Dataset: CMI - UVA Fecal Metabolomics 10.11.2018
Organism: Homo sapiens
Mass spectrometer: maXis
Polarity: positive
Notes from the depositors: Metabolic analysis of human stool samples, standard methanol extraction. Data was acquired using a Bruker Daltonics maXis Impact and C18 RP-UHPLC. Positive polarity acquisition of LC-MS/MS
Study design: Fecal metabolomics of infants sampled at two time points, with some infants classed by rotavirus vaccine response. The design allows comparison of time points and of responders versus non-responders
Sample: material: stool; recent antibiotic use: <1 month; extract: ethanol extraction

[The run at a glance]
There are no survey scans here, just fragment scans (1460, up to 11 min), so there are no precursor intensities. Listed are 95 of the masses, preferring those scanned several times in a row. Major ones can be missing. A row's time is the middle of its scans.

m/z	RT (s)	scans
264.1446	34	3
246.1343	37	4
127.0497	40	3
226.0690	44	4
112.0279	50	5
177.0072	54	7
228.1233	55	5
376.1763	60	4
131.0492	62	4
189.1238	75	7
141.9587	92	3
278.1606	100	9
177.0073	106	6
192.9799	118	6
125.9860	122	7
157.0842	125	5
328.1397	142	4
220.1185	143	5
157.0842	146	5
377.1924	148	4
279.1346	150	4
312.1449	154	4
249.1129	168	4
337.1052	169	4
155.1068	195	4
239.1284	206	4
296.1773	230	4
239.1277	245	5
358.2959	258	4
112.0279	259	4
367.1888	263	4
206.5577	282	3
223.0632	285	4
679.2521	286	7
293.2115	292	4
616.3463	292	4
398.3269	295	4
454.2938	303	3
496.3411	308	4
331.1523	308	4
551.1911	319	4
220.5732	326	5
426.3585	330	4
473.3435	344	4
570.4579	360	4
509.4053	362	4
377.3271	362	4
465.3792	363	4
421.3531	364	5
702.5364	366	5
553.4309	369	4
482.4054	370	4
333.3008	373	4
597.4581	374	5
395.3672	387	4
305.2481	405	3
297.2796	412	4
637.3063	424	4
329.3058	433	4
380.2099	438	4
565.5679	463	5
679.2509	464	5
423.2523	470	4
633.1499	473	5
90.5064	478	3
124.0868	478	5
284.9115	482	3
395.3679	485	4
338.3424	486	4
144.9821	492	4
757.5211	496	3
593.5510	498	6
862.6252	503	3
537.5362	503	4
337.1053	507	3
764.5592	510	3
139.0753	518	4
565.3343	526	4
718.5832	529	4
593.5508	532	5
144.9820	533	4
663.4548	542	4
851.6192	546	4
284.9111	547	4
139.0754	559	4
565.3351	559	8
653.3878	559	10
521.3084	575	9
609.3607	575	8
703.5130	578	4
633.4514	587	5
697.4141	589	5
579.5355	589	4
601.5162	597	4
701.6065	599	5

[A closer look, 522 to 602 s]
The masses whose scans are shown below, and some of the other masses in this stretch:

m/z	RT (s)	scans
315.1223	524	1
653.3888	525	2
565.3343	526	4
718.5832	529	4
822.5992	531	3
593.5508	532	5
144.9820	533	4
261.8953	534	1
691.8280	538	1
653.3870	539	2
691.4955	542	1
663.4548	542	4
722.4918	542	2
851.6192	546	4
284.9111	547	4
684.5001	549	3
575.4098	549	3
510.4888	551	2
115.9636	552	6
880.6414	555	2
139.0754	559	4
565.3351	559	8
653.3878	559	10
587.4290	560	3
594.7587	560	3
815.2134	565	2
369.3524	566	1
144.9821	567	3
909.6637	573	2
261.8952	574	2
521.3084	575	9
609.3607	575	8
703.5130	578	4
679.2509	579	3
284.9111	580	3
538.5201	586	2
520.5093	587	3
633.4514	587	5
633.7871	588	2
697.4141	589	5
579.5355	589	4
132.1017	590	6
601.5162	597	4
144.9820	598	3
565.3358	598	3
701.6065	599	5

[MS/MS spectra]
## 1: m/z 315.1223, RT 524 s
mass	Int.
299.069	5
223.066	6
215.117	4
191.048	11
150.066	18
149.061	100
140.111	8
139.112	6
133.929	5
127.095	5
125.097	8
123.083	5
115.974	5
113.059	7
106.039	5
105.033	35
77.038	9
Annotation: Composition C18H19O5+; not identified further. A better scan would help confirm this.

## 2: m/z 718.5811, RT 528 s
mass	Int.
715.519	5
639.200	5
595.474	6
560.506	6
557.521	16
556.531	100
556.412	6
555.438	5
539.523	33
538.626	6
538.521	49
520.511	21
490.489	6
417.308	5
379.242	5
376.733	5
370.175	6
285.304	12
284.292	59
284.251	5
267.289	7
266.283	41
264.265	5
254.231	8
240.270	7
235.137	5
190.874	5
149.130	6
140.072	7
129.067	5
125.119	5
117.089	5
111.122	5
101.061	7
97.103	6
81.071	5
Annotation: Probably HexCer 34:0;O3, C40H79NO9, as [M+H]+. A better scan would help confirm this.
Peaks:
266.283 = C18H36N+
538.521 = C34H68NO3+
556.531 = C34H70NO4+

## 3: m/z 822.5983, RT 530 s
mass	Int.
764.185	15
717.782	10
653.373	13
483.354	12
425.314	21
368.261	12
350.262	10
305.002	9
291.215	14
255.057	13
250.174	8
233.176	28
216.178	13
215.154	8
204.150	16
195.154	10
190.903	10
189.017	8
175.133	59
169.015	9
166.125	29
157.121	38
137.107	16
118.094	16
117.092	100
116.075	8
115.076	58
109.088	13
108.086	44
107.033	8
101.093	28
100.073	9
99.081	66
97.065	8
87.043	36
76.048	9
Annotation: Low-mass fragments fit 115.076 C6H11O2+, 99.081 C6H11O+, 87.043 C4H7O2+.

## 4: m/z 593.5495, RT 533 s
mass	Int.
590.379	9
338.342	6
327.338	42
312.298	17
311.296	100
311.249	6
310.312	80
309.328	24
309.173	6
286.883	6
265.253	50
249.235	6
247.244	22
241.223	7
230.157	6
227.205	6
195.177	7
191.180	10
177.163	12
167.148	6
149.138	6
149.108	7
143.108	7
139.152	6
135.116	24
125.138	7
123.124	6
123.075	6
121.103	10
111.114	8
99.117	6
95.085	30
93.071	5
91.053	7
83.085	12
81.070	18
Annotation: Tentative composition C38H73O4+. A better scan would help confirm this.

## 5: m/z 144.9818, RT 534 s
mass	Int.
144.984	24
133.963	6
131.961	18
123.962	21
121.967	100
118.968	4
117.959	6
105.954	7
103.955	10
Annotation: Reads as inorganic or metal-containing ion.

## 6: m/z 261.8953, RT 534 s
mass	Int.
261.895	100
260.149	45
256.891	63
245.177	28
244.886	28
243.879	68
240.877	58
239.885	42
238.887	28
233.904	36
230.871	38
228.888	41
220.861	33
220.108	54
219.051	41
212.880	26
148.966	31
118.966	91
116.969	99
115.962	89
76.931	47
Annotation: Reads as inorganic or metal-containing ion.

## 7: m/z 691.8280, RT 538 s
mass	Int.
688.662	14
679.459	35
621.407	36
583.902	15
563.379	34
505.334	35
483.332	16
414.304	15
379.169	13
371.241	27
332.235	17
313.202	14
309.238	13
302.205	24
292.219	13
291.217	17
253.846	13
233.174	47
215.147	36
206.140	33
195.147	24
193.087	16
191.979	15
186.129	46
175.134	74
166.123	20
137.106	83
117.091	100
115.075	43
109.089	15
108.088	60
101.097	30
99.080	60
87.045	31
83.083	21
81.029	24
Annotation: Low-mass fragments fit 166.123 C10H16NO+, 117.091 C6H13O2+, 115.075 C6H11O2+, 101.097 C6H13O+, 87.045 C4H7O2+.

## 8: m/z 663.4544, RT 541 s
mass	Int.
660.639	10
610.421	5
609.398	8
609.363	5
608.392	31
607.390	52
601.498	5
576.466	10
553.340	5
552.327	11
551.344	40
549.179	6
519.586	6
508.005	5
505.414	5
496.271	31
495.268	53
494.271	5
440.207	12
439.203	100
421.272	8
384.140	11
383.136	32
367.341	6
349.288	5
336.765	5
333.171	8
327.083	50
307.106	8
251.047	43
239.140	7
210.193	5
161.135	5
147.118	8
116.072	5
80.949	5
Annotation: Ion C42H64O4P+, likely [M+H]+ of C42H63O4P; structure open.

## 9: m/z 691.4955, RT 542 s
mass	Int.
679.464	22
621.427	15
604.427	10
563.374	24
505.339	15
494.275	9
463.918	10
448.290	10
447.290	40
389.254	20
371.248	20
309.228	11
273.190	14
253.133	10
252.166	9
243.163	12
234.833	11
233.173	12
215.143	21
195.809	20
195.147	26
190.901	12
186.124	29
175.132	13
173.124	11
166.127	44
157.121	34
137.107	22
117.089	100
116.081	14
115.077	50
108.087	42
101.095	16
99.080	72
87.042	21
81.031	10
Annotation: Low-mass fragments fit 137.107 C8H13N2+, 99.080 C6H11O+.

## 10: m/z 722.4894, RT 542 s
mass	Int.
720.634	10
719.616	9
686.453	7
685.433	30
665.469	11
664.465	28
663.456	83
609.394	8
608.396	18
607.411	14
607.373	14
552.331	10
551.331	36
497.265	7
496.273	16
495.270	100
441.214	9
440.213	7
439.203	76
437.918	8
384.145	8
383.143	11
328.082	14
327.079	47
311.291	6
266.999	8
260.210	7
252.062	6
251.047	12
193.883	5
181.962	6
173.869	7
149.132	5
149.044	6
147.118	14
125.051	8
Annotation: Tentative composition C44H69NO5P+.

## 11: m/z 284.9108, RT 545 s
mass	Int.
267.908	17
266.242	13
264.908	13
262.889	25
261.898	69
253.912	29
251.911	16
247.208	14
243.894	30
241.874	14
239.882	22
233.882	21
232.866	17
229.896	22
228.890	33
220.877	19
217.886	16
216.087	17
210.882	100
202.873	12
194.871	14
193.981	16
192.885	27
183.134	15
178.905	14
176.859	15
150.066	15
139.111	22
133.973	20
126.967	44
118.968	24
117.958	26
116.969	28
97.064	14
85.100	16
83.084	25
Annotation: Reads as inorganic or metal-containing ion.

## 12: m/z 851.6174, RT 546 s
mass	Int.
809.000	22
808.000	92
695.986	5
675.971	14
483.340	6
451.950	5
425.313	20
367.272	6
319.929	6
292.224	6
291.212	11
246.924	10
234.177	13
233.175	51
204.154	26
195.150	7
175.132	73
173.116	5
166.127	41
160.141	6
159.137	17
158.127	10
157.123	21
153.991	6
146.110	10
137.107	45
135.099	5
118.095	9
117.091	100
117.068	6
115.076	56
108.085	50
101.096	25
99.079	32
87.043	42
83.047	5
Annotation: Low-mass fragments fit 137.107 C8H13N2+, 117.091 C6H13O2+, 101.096 C6H13O+.

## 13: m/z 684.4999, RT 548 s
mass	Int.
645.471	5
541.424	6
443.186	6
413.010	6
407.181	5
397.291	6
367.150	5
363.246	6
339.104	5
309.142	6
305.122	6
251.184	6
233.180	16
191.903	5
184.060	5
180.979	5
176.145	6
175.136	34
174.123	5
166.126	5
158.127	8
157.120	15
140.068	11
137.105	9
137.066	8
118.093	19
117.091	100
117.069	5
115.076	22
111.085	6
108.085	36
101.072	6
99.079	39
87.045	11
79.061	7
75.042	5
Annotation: Low-mass fragments fit 117.091 C6H13O2+, 115.076 C6H11O2+.

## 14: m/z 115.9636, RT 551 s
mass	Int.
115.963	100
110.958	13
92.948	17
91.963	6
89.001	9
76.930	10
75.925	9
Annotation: Reads as inorganic or metal-containing ion.

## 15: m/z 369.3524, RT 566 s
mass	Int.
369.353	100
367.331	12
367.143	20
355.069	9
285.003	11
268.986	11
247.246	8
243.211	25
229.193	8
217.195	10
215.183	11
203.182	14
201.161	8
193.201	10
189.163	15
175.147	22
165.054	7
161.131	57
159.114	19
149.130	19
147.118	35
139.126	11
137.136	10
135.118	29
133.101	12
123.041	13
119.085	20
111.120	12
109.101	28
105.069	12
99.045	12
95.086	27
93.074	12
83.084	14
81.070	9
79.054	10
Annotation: Composition C27H45+; not identified further.

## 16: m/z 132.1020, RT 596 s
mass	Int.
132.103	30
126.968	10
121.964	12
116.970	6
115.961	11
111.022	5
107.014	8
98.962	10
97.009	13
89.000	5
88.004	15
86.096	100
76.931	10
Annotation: Tentatively Leucine, CC(C)CC(N)C(=O)O or a related isomer (C6H13NO2, [M+H]+).
Peaks:
86.096 = C5H12N+ (CH2O2 lost)
132.103 = precursor

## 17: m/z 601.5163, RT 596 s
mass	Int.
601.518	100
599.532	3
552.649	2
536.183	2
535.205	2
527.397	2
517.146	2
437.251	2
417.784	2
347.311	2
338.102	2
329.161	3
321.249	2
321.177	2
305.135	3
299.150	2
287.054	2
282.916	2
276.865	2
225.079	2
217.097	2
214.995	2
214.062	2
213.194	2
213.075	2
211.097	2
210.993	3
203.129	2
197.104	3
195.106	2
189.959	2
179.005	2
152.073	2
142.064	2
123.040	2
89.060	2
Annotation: Tentative composition C37H70NaO4+. This ion alone may not settle the call.

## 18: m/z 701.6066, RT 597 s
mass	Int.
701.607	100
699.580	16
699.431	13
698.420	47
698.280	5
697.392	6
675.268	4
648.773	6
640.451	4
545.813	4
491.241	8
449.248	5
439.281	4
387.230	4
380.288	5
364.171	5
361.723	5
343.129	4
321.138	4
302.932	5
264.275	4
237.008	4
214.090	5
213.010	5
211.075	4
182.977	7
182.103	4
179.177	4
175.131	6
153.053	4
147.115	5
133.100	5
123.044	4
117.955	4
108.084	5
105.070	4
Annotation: Low-mass fragments fit 123.044 C7H7O2+, 105.070 C8H9+.

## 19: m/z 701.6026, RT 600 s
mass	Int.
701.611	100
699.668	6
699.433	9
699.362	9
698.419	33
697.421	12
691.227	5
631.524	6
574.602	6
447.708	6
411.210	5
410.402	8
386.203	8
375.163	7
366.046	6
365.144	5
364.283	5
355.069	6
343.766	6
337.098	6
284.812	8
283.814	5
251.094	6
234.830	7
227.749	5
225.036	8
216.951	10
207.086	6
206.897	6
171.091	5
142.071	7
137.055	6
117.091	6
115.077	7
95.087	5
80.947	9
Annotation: Low-mass fragments fit 171.091 C11H11N2+, 117.091 C6H13O2+.

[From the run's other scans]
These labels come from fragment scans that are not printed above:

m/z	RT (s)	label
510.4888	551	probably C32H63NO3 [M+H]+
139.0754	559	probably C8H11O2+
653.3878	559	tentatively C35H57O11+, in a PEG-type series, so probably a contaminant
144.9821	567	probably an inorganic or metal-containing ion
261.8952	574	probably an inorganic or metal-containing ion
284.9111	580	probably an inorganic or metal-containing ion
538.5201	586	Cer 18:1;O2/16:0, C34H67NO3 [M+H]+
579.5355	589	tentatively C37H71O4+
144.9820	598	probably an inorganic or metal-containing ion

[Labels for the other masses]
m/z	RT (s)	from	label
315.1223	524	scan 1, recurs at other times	probably C18H19O5+ (perhaps background, or a peak's tail)
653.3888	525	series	likely an ethoxylated polymer, in a series with steps of C2H4O
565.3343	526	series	likely an ethoxylated polymer, in a series with steps of C2H4O
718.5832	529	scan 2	likely HexCer 34:0;O3, C40H79NO9 [M+H]+
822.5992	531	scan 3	unknown
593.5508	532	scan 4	tentatively C38H73O4+
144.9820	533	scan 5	probably an inorganic or metal-containing ion
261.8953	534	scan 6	probably an inorganic or metal-containing ion
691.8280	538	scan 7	unknown
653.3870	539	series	likely an ethoxylated polymer, in a series with steps of C2H4O
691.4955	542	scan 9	unknown
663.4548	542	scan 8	probably C42H63O4P [M+H]+
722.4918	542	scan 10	tentatively C44H69NO5P+
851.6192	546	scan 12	unknown
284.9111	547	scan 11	probably an inorganic or metal-containing ion
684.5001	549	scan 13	unknown
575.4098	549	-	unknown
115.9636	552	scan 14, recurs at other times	probably an inorganic or metal-containing ion (perhaps background, or a peak's tail)
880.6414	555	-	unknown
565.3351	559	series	likely an ethoxylated polymer, in a series with steps of C2H4O
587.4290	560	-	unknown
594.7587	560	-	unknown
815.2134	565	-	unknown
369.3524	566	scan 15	probably C27H45+
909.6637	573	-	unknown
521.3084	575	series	likely an ethoxylated polymer, in a series with steps of C2H4O
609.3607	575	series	likely an ethoxylated polymer, in a series with steps of C2H4O
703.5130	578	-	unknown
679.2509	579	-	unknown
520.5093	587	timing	probably [M+H-H2O]+ of the molecule that gives 538.5201 (Cer 18:1;O2/16:0)
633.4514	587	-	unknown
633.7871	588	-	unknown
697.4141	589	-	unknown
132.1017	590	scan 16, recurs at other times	tentatively Leucine or an isomer, C6H13NO2 [M+H]+ (perhaps background, or a peak's tail)
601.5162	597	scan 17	tentatively C37H70NaO4+
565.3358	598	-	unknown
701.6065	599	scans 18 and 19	unknown

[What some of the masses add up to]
- At 586 s, 2 masses probably come from one molecule, Cer 18:1;O2/16:0 (C34H67NO3): 538.5201 [M+H]+ and 520.5093 [M+H-H2O]+.